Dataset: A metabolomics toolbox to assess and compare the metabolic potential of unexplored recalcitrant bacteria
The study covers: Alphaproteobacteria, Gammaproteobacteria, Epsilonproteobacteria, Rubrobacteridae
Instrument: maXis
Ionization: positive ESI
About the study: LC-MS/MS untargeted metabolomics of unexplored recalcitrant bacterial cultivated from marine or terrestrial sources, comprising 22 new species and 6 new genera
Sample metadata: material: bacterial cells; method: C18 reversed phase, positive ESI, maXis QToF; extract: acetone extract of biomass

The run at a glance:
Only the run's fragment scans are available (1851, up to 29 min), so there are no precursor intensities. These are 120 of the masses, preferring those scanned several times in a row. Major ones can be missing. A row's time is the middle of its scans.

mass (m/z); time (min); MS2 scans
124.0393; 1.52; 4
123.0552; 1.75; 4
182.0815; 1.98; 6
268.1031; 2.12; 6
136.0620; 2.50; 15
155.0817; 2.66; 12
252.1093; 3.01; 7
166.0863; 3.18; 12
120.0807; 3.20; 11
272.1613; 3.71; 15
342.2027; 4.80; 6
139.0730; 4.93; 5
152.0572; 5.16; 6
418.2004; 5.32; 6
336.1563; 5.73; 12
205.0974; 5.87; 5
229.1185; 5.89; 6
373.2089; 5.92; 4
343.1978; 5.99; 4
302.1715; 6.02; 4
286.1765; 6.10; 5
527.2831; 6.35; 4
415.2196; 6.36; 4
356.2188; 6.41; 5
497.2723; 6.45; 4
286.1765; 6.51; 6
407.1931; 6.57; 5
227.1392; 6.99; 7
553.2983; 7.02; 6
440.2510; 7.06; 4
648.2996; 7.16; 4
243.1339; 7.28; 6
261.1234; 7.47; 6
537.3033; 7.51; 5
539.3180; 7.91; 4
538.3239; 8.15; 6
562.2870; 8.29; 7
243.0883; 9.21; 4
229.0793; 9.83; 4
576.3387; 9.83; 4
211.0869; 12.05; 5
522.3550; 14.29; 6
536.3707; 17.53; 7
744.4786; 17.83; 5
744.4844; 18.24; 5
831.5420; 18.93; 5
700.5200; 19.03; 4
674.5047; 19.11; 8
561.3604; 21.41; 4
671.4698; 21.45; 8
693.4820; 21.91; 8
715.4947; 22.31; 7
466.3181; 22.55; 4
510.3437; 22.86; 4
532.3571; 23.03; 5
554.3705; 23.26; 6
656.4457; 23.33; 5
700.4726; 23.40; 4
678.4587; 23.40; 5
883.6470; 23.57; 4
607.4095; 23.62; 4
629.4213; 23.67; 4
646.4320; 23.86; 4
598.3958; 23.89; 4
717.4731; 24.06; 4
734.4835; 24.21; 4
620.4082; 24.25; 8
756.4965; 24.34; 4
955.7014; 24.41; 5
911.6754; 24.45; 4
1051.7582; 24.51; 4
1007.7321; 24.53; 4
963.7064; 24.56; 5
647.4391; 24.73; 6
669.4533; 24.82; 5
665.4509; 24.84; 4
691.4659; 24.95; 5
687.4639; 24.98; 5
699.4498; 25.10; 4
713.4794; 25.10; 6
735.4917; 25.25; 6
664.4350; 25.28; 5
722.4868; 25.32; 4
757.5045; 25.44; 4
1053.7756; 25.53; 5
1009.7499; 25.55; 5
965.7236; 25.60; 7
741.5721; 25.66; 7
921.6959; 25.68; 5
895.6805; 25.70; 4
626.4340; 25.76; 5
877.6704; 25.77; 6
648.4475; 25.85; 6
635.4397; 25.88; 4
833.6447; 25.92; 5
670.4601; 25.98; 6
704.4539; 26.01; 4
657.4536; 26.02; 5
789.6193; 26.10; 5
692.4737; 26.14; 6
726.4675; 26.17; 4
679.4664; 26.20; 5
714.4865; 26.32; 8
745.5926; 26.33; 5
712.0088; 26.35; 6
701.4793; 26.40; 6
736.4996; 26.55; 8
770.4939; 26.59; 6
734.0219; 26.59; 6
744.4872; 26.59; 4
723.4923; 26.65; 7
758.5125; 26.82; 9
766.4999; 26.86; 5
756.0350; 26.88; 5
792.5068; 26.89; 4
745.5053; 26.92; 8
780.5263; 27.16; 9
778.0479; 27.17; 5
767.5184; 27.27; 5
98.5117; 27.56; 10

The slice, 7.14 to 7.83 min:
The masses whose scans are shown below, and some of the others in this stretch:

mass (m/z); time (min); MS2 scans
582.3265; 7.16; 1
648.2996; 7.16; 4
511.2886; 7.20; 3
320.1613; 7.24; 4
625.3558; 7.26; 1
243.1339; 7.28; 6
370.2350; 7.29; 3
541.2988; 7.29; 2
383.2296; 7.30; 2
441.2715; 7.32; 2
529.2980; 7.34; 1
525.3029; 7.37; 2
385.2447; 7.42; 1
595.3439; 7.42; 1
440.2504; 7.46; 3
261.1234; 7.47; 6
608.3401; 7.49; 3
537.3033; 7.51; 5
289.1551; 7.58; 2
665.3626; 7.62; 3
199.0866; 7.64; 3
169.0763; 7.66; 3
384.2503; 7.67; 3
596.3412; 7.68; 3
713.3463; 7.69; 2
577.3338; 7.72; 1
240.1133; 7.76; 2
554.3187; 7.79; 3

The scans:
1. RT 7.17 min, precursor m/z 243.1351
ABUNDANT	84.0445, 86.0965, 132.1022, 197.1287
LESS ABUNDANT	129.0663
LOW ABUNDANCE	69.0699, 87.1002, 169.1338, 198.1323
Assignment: Ion C11H19N2O4+, likely [M+H]+ of C11H18N2O4; structure open. Class: Carboxylic acids and derivatives.
Peaks:
- 69.0699: C5H9+
- 84.0445: C4H6NO+
- 86.0965: C5H12N+
- 129.0663: C5H9N2O2+
- 132.1022: C6H14NO2+
- 169.1338: C9H17N2O+ loss of C2H2O3
- 197.1287: C10H17N2O2+ loss of CH2O2
Candidates for C11H18N2O4 [M+H]+, with the chance of each:
- 3-(5-butan-2-yl-3,6-dioxopiperazin-2-yl)propanoic acid, CCC(C)C1NC(=O)C(CCC(=O)O)NC1=O, p=7%
- PyroglutamylIsoleucine, CCC(C)C(NC(=O)C1CCC(=O)N1)C(=O)O, p=6%
- Pyroglutamylleucine, CC(C)CC(NC(=O)C1CCC(=O)N1)C(=O)O, p=5%
- not listed, p=82%

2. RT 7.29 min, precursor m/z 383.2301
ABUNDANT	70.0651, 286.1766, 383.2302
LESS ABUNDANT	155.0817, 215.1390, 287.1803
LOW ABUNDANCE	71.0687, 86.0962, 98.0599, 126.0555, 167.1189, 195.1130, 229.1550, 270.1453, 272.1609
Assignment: Ion C18H31N4O5+, likely [M+H]+ of C18H30N4O5; structure open. Class: Polypeptides.
Peaks:
- 70.0651: C4H8N+
- 86.0962: C5H12N+
- 98.0599: C5H8NO+
- 126.0555: C6H8NO2+
- 155.0817: C7H11N2O2+
- 167.1189: C9H15N2O+
- 195.1130: C10H15N2O2+
- 215.1390: C10H19N2O3+
- 229.1550: C11H21N2O3+
- 270.1453: C12H20N3O4+
- 272.1609: C12H22N3O4+
- 286.1766: C13H24N3O4+ loss of C5H7NO
- 383.2302: C18H31N4O5+ precursor
Candidates for C18H30N4O5 [M+H]+, with the chance of each:
- CC(C)CC(NC(=O)CNC(=O)C1CCCN1C(=O)C1CCCN1)C(=O)O (in silico), p=8%
- CCC(C)C(NC(=O)CNC(=O)C1CCCN1C(=O)C1CCCN1)C(=O)O (in silico), p=3%
- not listed, p=89%

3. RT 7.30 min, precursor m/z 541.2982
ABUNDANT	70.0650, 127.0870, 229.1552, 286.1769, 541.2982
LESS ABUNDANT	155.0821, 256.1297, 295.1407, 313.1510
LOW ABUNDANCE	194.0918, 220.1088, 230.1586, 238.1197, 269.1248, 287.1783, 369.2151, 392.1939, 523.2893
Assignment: Ion C24H41N6O8+, likely [M+H]+ of C24H40N6O8; structure open. Class: Polypeptides.
Peaks:
- 70.0650: C4H8N+
- 127.0870: C6H11N2O+
- 155.0821: C7H11N2O2+
- 220.1088: C11H14N3O2+
- 229.1552: C11H21N2O3+
- 238.1197: C11H16N3O3+
- 256.1297: C11H18N3O4+
- 286.1769: C13H24N3O4+
- 313.1510: C13H21N4O5+
- 369.2151: C17H29N4O5+
- 392.1939: C18H26N5O5+
- 523.2893: C24H39N6O7+ loss of H2O
- 541.2982: C24H41N6O8+ precursor

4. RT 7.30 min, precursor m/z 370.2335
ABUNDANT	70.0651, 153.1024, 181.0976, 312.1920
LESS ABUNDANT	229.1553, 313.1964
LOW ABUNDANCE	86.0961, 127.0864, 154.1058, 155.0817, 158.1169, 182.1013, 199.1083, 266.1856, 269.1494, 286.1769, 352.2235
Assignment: Ion C18H32N3O5+, likely [M+H]+ of C18H31N3O5; structure open.
Peaks:
- 70.0651: C4H8N+
- 86.0961: C5H12N+
- 127.0864: C6H11N2O+
- 153.1024: C8H13N2O+
- 155.0817: C7H11N2O2+
- 158.1169: C8H16NO2+
- 181.0976: C9H13N2O2+
- 199.1083: C9H15N2O3+
- 229.1553: C11H21N2O3+
- 266.1856: C14H24N3O2+
- 286.1769: C13H24N3O4+ loss of C5H8O
- 312.1920: C15H26N3O4+ loss of C3H6O

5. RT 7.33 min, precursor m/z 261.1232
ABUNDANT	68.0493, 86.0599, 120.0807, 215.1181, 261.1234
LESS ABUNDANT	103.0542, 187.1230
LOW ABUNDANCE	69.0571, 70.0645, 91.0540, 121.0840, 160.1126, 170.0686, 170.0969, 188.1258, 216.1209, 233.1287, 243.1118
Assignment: [M+H]+ of C14H16N2O3; probably cyclo(-L-Phe-D-6-Hyp), O=C1C(Cc2ccccc2)N=C(O)C2(O)CCCN12 or a near isomer. Class: Carboxylic acids and derivatives.
Peaks:
- 68.0493: C4H6N+
- 70.0645: C4H8N+
- 86.0599: C4H8NO+
- 91.0540: C7H7+
- 103.0542: C8H7+
- 120.0807: C8H10N+
- 170.0969: C12H12N+ loss of C2H5NO3
- 187.1230: C12H15N2+ loss of C2H2O3
- 215.1181: C13H15N2O+ loss of CH2O2
- 233.1287: C13H17N2O2+ loss of CO
- 261.1234: C14H17N2O3+ precursor

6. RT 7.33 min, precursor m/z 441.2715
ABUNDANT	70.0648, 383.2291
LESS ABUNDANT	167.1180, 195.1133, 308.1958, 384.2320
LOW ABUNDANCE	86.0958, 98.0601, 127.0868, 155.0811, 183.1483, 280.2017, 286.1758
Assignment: Fragments with one fitting formula: 86.0958 C5H12N+, 70.0648 C4H8N+. Ranked ion formulas (unconfirmed): C21H37N4O6+, score 0.18.

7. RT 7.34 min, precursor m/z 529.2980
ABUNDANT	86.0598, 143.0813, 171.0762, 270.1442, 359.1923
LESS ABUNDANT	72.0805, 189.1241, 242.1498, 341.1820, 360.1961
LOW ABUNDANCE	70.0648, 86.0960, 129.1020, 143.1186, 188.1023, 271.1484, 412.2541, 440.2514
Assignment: Ion C23H41N6O8+, likely [M+H]+ of C23H40N6O8; structure open. Class: Carboxylic acids and derivatives.
Peaks:
- 70.0648: C4H8N+
- 72.0805: C4H10N+
- 86.0598: C4H8NO+
- 86.0960: C5H12N+
- 129.1020: C6H13N2O+
- 143.0813: C6H11N2O2+
- 143.1186: C7H15N2O+
- 171.0762: C7H11N2O3+
- 189.1241: C8H17N2O3+
- 242.1498: C11H20N3O3+
- 270.1442: C12H20N3O4+
- 341.1820: C15H25N4O5+
- 359.1923: C15H27N4O6+
- 440.2514: C20H34N5O6+ loss of C3H7NO2

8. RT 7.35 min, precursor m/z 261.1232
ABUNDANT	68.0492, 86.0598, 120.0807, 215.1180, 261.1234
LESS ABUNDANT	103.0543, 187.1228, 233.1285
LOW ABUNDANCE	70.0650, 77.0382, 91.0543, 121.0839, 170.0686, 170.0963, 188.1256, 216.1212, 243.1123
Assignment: [M+H]+ of C14H16N2O3; probably cyclo(-L-Phe-D-6-Hyp), O=C1C(Cc2ccccc2)N=C(O)C2(O)CCCN12 or a near isomer.
Peaks:
- 68.0492: C4H6N+
- 70.0650: C4H8N+
- 86.0598: C4H8NO+
- 91.0543: C7H7+
- 103.0543: C8H7+
- 120.0807: C8H10N+
- 170.0963: C12H12N+ loss of C2H5NO3
- 187.1228: C12H15N2+ loss of C2H2O3
- 215.1180: C13H15N2O+ loss of CH2O2
- 233.1285: C13H17N2O2+ loss of CO
- 243.1123: C14H15N2O2+ loss of H2O
- 261.1234: C14H17N2O3+ precursor

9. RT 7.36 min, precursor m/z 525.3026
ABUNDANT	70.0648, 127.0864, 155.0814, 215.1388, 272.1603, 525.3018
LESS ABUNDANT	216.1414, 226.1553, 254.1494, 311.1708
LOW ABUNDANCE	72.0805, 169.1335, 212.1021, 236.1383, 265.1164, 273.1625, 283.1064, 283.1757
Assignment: Tentative composition C24H41N6O7+.
Peaks:
- 70.0648: C4H8N+
- 72.0805: C4H10N+
- 127.0864: C6H11N2O+
- 155.0814: C7H11N2O2+
- 169.1335: C9H17N2O+
- 215.1388: C10H19N2O3+
- 226.1553: C11H20N3O2+
- 254.1494: C12H20N3O3+
- 272.1603: C12H22N3O4+
- 311.1708: C14H23N4O4+
- 525.3018: C24H41N6O7+ precursor

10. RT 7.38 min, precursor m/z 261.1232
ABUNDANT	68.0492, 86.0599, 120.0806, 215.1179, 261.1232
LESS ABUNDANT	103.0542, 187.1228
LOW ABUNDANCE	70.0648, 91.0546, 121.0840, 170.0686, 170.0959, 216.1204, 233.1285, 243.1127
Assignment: [M+H]+ of C14H16N2O3; probably cyclo(-L-Phe-D-6-Hyp), O=C1C(Cc2ccccc2)N=C(O)C2(O)CCCN12 or a near isomer. Class: Carboxylic acids and derivatives.
Peaks:
- 68.0492: C4H6N+
- 70.0648: C4H8N+
- 86.0599: C4H8NO+
- 91.0546: C7H7+
- 103.0542: C8H7+
- 120.0806: C8H10N+
- 170.0959: C12H12N+ loss of C2H5NO3
- 187.1228: C12H15N2+ loss of C2H2O3
- 215.1179: C13H15N2O+ loss of CH2O2
- 233.1285: C13H17N2O2+ loss of CO
- 243.1127: C14H15N2O2+ loss of H2O
- 261.1232: C14H17N2O3+ precursor

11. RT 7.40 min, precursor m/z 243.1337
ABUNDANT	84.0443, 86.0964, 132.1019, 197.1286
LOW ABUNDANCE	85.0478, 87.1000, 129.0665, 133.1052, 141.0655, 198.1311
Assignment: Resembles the [M+H]+ spectrum of Pyroglutamylvaline (CC(C)C(NC(=O)C1CCC(=O)N1)C(=O)O, m/z 229.1183); the precursor differs by +CH2. (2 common, 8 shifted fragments) Ion C11H19N2O4+, neutral C11H18N2O4. Most simply one more CH2 (methylated form or homolog), position undetermined. The link is tentative.
Peaks:
- 84.0443: C4H6NO+
- 86.0964: C5H12N+
- 129.0665: C5H9N2O2+
- 132.1019: C6H14NO2+
- 197.1286: C10H17N2O2+ loss of CH2O2

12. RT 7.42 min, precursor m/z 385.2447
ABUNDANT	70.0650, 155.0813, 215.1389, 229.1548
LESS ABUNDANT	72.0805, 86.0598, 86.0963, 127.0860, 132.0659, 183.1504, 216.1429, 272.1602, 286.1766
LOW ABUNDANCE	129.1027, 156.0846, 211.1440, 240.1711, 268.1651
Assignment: Ion C18H33N4O5+, likely [M+H]+ of C18H32N4O5; structure open. Class: Polypeptides.
Peaks:
- 70.0650: C4H8N+
- 72.0805: C4H10N+
- 86.0598: C4H8NO+
- 86.0963: C5H12N+
- 127.0860: C6H11N2O+
- 129.1027: C6H13N2O+
- 132.0659: C5H10NO3+
- 155.0813: C7H11N2O2+
- 183.1504: C10H19N2O+
- 211.1440: C11H19N2O2+
- 215.1389: C10H19N2O3+
- 229.1548: C11H21N2O3+
- 240.1711: C12H22N3O2+
- 268.1651: C13H22N3O3+
- 272.1602: C12H22N3O4+
- 286.1766: C13H24N3O4+ loss of C5H9NO

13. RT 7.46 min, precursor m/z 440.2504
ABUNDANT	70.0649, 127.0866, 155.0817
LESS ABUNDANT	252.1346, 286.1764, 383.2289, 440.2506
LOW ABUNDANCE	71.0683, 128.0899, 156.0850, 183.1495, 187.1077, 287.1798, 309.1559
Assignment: Ion C20H34N5O6+, likely [M+H]+ of C20H33N5O6; structure open. Class: Polypeptides.
Peaks:
- 70.0649: C4H8N+
- 127.0866: C6H11N2O+
- 155.0817: C7H11N2O2+
- 183.1495: C10H19N2O+
- 187.1077: C8H15N2O3+
- 252.1346: C12H18N3O3+
- 286.1764: C13H24N3O4+
- 309.1559: C14H21N4O4+
- 383.2289: C18H31N4O5+ loss of C2H3NO
- 440.2506: C20H34N5O6+ precursor
Candidates for C20H33N5O6 [M+H]+, with the chance of each:
- CCC(C)C(NC(=O)C1CCCN1C(=O)C1CCCN1C(=O)CN)C(=O)NCC(=O)O (in silico), p=8%
- CC(C)CC(NC(=O)C1CCCN1C(=O)C1CCCN1C(=O)CN)C(=O)NCC(=O)O (in silico), p=4%
- not listed, p=88%

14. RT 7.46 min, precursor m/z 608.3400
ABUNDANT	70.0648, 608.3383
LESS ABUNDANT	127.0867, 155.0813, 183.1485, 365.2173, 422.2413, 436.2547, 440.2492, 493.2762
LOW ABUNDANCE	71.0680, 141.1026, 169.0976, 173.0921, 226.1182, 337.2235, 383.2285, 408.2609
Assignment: Fragments with one fitting formula: 173.0921 C7H13N2O3+, 70.0648 C4H8N+.

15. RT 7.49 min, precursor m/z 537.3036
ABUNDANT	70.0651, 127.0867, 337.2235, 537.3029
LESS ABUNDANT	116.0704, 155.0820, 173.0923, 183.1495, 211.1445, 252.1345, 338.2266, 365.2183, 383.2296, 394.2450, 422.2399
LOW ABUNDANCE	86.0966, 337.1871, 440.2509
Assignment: Ion C25H41N6O7+, likely [M+H]+ of C25H40N6O7; structure open. Class: Polypeptides.
Peaks:
- 70.0651: C4H8N+
- 86.0966: C5H12N+
- 116.0704: C5H10NO2+
- 127.0867: C6H11N2O+
- 155.0820: C7H11N2O2+
- 173.0923: C7H13N2O3+
- 183.1495: C10H19N2O+
- 211.1445: C11H19N2O2+
- 252.1345: C12H18N3O3+
- 337.1871: C16H25N4O4+
- 365.2183: C18H29N4O4+
- 383.2296: C18H31N4O5+
- 394.2450: C19H32N5O4+
- 422.2399: C20H32N5O5+
- 440.2509: C20H34N5O6+ loss of C5H7NO
- 537.3029: C25H41N6O7+ precursor
Candidates for C25H40N6O7 [M+H]+, with the chance of each:
- CCC(C)C(NC(=O)C1CCCN1C(=O)CNC(=O)C1CCCN1)C(=O)NCC(=O)N1CCCC1C(=O)O, p=48%
- CC(C)CC(NC(=O)C1CCCN1C(=O)CNC(=O)C1CCCN1)C(=O)NCC(=O)N1CCCC1C(=O)O (in silico), p=6%
- not listed, p=46%

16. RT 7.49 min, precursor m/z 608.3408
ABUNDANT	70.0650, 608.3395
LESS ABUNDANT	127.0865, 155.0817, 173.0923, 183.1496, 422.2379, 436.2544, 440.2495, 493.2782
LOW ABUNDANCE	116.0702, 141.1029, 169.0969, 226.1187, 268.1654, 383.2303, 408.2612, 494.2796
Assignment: Fragments with one fitting formula: 141.1029 C7H13N2O+, 116.0702 C5H10NO2+, 70.0650 C4H8N+.

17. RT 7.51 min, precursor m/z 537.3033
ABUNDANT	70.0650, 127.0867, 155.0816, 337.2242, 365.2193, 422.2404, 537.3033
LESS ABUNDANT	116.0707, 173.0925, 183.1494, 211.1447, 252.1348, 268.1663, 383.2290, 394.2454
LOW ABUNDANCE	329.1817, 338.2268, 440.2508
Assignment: Ion C25H41N6O7+, likely [M+H]+ of C25H40N6O7; structure open.
Peaks:
- 70.0650: C4H8N+
- 116.0707: C5H10NO2+
- 127.0867: C6H11N2O+
- 155.0816: C7H11N2O2+
- 173.0925: C7H13N2O3+
- 183.1494: C10H19N2O+
- 211.1447: C11H19N2O2+
- 252.1348: C12H18N3O3+
- 268.1663: C13H22N3O3+
- 329.1817: C14H25N4O5+
- 365.2193: C18H29N4O4+
- 383.2290: C18H31N4O5+
- 394.2454: C19H32N5O4+
- 422.2404: C20H32N5O5+
- 440.2508: C20H34N5O6+ loss of C5H7NO
- 537.3033: C25H41N6O7+ precursor

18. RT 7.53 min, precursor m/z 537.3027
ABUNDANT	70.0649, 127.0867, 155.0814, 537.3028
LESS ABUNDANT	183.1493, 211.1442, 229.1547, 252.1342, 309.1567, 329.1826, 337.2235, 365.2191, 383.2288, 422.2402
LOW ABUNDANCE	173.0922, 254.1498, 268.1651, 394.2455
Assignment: Ion C25H41N6O7+, likely [M+H]+ of C25H40N6O7; structure open. Class: Polypeptides.
Peaks:
- 70.0649: C4H8N+
- 127.0867: C6H11N2O+
- 155.0814: C7H11N2O2+
- 173.0922: C7H13N2O3+
- 183.1493: C10H19N2O+
- 211.1442: C11H19N2O2+
- 229.1547: C11H21N2O3+
- 252.1342: C12H18N3O3+
- 254.1498: C12H20N3O3+
- 268.1651: C13H22N3O3+
- 309.1567: C14H21N4O4+
- 329.1826: C14H25N4O5+
- 365.2191: C18H29N4O4+
- 383.2288: C18H31N4O5+
- 394.2455: C19H32N5O4+
- 422.2402: C20H32N5O5+
- 537.3028: C25H41N6O7+ precursor

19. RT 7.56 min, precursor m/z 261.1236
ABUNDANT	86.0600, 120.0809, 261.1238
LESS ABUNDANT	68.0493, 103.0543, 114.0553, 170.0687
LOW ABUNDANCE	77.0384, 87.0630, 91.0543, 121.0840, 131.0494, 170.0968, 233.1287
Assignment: [M+H]+ of C14H16N2O3, probably cyclo(Phe-4-Hyp), O=C1C(Cc2ccccc2)N=C(O)C2CC(O)CN12. Class: Carboxylic acids and derivatives.
Peaks:
- 68.0493: C4H6N+
- 86.0600: C4H8NO+
- 103.0543: C8H7+
- 114.0553: C5H8NO2+
- 120.0809: C8H10N+ phenylalanine immonium
- 170.0687: C7H10N2O3+•
- 233.1287: C13H17N2O2+ loss of CO
- 261.1238: C14H17N2O3+ precursor
Candidates for C14H16N2O3 [M+H]+, with the chance of each:
- cyclo(Phe-4-Hyp), O=C1C(Cc2ccccc2)N=C(O)C2CC(O)CN12, p=71%
- cyclo(-L-Phe-D-6-Hyp), O=C1C(Cc2ccccc2)N=C(O)C2(O)CCCN12, p=10%
- not listed, p=19%

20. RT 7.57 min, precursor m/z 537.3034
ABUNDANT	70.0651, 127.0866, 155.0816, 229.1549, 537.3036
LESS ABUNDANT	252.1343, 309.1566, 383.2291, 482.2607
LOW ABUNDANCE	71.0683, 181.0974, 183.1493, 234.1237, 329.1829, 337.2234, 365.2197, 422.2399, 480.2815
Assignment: Ion C25H41N6O7+, likely [M+H]+ of C25H40N6O7; structure open. Class: Polypeptides.
Peaks:
- 70.0651: C4H8N+
- 127.0866: C6H11N2O+
- 155.0816: C7H11N2O2+
- 181.0974: C9H13N2O2+
- 183.1493: C10H19N2O+
- 229.1549: C11H21N2O3+
- 234.1237: C12H16N3O2+
- 252.1343: C12H18N3O3+
- 309.1566: C14H21N4O4+
- 329.1829: C14H25N4O5+
- 365.2197: C18H29N4O4+
- 383.2291: C18H31N4O5+
- 422.2399: C20H32N5O5+
- 480.2815: C23H38N5O6+ loss of C2H3NO
- 482.2607: C22H36N5O7+ loss of C3H5N
- 537.3036: C25H41N6O7+ precursor

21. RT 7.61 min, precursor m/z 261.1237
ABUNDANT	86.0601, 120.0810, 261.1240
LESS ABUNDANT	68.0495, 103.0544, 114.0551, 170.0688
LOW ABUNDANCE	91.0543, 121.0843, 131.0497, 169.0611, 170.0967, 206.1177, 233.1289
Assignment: [M+H]+ of C14H16N2O3, probably cyclo(Phe-4-Hyp), O=C1C(Cc2ccccc2)N=C(O)C2CC(O)CN12. Class: Carboxylic acids and derivatives.
Peaks:
- 68.0495: C4H6N+
- 86.0601: C4H8NO+
- 103.0544: C8H7+
- 114.0551: C5H8NO2+
- 120.0810: C8H10N+ phenylalanine immonium
- 170.0688: C7H10N2O3+•
- 233.1289: C13H17N2O2+ loss of CO
- 261.1240: C14H17N2O3+ precursor
Candidates for C14H16N2O3 [M+H]+, with the chance of each:
- cyclo(Phe-4-Hyp), O=C1C(Cc2ccccc2)N=C(O)C2CC(O)CN12, p=71%
- cyclo(-L-Phe-D-6-Hyp), O=C1C(Cc2ccccc2)N=C(O)C2(O)CCCN12, p=10%
- not listed, p=19%

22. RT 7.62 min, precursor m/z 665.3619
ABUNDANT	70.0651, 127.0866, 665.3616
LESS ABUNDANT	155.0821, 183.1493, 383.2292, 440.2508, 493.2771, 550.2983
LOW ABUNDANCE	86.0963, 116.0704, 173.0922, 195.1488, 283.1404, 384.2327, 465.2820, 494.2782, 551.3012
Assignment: Ion C30H49N8O9+, likely [M+H]+ of C30H48N8O9; structure open. Class: Polypeptides.
Peaks:
- 70.0651: C4H8N+
- 86.0963: C5H12N+
- 116.0704: C5H10NO2+
- 127.0866: C6H11N2O+
- 155.0821: C7H11N2O2+
- 173.0922: C7H13N2O3+
- 183.1493: C10H19N2O+
- 195.1488: C11H19N2O+
- 440.2508: C20H34N5O6+
- 493.2771: C23H37N6O6+
- 550.2983: C25H40N7O7+
- 665.3616: C30H49N8O9+ precursor
Candidates for C30H48N8O9 [M+H]+, with the chance of each:
- CC(C)CC(NC(=O)C1CCCN1C(=O)CNC(=O)C(C)NC(=O)C1CCCN1C(=O)CN)C(=O)NCC(=O)N1CCCC1C(=O)O (in silico), p=11%
- CCC(C)C(NC(=O)C1CCCN1C(=O)CNC(=O)C(C)NC(=O)C1CCCN1C(=O)CN)C(=O)NCC(=O)N1CCCC1C(=O)O (in silico), p=5%
- not listed, p=84%

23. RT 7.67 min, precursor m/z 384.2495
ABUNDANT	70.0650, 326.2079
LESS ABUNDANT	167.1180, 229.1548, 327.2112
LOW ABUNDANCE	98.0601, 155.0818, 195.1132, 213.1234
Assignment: Ion C19H34N3O5+, likely [M+H]+ of C19H33N3O5; structure open.
Peaks:
- 70.0650: C4H8N+
- 98.0601: C5H8NO+
- 167.1180: C9H15N2O+
- 195.1132: C10H15N2O2+
- 213.1234: C10H17N2O3+
- 229.1548: C11H21N2O3+
- 326.2079: C16H28N3O4+ loss of C3H6O

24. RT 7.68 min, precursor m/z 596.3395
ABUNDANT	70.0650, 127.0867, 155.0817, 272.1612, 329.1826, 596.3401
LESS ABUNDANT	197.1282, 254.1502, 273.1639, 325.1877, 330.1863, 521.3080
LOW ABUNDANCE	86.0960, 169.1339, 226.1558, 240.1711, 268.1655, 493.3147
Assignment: Ion C27H46N7O8+, likely [M+H]+ of C27H45N7O8; structure open.
Peaks:
- 70.0650: C4H8N+
- 86.0960: C5H12N+
- 127.0867: C6H11N2O+
- 155.0817: C7H11N2O2+
- 169.1339: C9H17N2O+
- 197.1282: C10H17N2O2+
- 226.1558: C11H20N3O2+
- 240.1711: C12H22N3O2+
- 254.1502: C12H20N3O3+
- 268.1655: C13H22N3O3+
- 329.1826: C14H25N4O5+
- 493.3147: C24H41N6O5+
- 521.3080: C25H41N6O6+ loss of C2H5NO2
- 596.3401: C27H46N7O8+ precursor

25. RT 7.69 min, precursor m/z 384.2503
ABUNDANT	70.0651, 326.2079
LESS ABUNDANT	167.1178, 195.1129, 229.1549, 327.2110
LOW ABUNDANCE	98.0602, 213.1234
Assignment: Ion C19H34N3O5+, likely [M+H]+ of C19H33N3O5; structure open.
Peaks:
- 70.0651: C4H8N+
- 98.0602: C5H8NO+
- 167.1178: C9H15N2O+
- 195.1129: C10H15N2O2+
- 213.1234: C10H17N2O3+
- 229.1549: C11H21N2O3+
- 326.2079: C16H28N3O4+ loss of C3H6O

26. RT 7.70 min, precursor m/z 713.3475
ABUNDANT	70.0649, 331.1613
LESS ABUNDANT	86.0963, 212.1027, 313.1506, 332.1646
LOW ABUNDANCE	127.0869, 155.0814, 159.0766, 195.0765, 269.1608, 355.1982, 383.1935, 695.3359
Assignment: C29H53N4O16+ fits the precursor's mass; [M+H]+ of C29H52N4O16. Structure not assigned.
Peaks:
- 70.0649: C4H8N+
- 86.0963: C5H12N+
- 127.0869: C6H11N2O+
- 155.0814: C7H11N2O2+
- 195.0765: C9H11N2O3+
- 212.1027: C9H14N3O3+
- 695.3359: C29H51N4O15+ loss of H2O

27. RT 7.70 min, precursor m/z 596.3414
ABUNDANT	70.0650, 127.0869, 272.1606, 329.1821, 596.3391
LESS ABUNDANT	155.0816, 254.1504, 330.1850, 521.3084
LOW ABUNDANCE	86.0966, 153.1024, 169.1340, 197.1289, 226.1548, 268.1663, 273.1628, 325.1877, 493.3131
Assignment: Ion C27H46N7O8+, likely [M+H]+ of C27H45N7O8; structure open. Class: Polypeptides.
Peaks:
- 70.0650: C4H8N+
- 86.0966: C5H12N+
- 127.0869: C6H11N2O+
- 153.1024: C8H13N2O+
- 155.0816: C7H11N2O2+
- 169.1340: C9H17N2O+
- 197.1289: C10H17N2O2+
- 226.1548: C11H20N3O2+
- 254.1504: C12H20N3O3+
- 268.1663: C13H22N3O3+
- 329.1821: C14H25N4O5+
- 493.3131: C24H41N6O5+
- 521.3084: C25H41N6O6+ loss of C2H5NO2
- 596.3391: C27H46N7O8+ precursor

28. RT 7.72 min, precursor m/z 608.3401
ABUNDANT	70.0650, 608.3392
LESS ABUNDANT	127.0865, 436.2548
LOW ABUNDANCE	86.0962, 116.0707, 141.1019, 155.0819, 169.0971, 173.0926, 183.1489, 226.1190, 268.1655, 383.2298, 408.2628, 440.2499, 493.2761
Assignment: Tentative composition C28H46N7O8+. This ion alone may not settle the call.
Peaks:
- 70.0650: C4H8N+
- 86.0962: C5H12N+
- 116.0707: C5H10NO2+
- 127.0865: C6H11N2O+
- 141.1019: C7H13N2O+
- 155.0819: C7H11N2O2+
- 169.0971: C8H13N2O2+
- 173.0926: C7H13N2O3+
- 183.1489: C10H19N2O+
- 226.1190: C10H16N3O3+
- 268.1655: C13H22N3O3+
- 383.2298: C18H31N4O5+
- 493.2761: C23H37N6O6+
- 608.3392: C28H46N7O8+ precursor

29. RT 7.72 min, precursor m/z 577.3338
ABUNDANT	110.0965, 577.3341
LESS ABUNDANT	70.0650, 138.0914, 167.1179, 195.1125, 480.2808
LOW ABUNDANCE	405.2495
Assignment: Fragments with one fitting formula: 110.0965 C7H12N+, 70.0650 C4H8N+. Ranked ion formulas (unconfirmed): C27H49N2O11+, score 0.11.

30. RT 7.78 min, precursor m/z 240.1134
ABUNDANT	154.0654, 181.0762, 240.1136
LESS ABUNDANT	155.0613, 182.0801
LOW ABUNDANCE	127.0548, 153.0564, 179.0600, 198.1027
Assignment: Ion C14H14N3O+, likely [M+H]+ of C14H13N3O; structure open.
Peaks:
- 154.0654: C11H8N+ loss of C3H6N2O
- 155.0613: C10H7N2+ loss of C4H7NO
- 179.0600: C12H7N2+ loss of C2H7NO
- 181.0762: C12H9N2+ loss of C2H5NO
- 198.1027: C12H12N3+ loss of C2H2O
- 240.1136: C14H14N3O+ precursor
Candidates for C14H13N3O [M+H]+, with the chance of each:
- CC(=O)NCc1nccc2c1[nH]c1ccccc12 (in silico), p=17%
- N-[3-(5-cyano-1H-indol-3-yl)prop-2-enyl]acetamide, CC(=O)NCC=Cc1c[nH]c2ccc(C#N)cc12, p=4%
- not listed, p=79%

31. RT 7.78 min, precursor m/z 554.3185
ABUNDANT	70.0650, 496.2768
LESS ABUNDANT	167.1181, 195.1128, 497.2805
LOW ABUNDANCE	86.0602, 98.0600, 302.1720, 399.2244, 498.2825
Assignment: Fragments with one fitting formula: 86.0602 C4H8NO+, 70.0650 C4H8N+.

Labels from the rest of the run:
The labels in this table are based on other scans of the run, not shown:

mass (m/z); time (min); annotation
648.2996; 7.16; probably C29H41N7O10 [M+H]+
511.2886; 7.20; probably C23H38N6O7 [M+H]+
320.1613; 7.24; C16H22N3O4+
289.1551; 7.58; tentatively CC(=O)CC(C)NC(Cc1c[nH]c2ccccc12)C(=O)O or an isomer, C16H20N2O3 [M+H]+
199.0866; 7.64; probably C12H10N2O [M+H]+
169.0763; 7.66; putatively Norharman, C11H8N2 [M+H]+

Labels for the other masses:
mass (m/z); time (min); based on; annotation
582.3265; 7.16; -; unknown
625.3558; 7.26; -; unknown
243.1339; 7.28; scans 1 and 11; probably C11H18N2O4 [M+H]+
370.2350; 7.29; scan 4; probably C18H31N3O5 [M+H]+
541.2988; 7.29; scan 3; probably C24H40N6O8 [M+H]+
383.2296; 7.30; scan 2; probably C18H30N4O5 [M+H]+
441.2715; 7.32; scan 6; unknown
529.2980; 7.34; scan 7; probably C23H40N6O8 [M+H]+
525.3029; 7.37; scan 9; tentatively C24H41N6O7+
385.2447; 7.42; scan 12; probably C18H32N4O5 [M+H]+
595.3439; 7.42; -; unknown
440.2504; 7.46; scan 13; probably C20H33N5O6 [M+H]+
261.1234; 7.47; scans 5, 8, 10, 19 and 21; likely cyclo(-L-Phe-D-6-Hyp) or an isomer, C14H16N2O3 [M+H]+
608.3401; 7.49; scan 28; tentatively C28H46N7O8+
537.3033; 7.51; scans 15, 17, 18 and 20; probably C25H40N6O7 [M+H]+
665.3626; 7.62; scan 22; probably C30H48N8O9 [M+H]+
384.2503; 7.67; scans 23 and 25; probably C19H33N3O5 [M+H]+
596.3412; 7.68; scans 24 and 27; probably C27H45N7O8 [M+H]+
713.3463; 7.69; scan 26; probably C29H52N4O16 [M+H]+
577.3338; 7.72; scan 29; unknown
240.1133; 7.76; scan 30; probably C14H13N3O [M+H]+
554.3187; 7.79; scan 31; unknown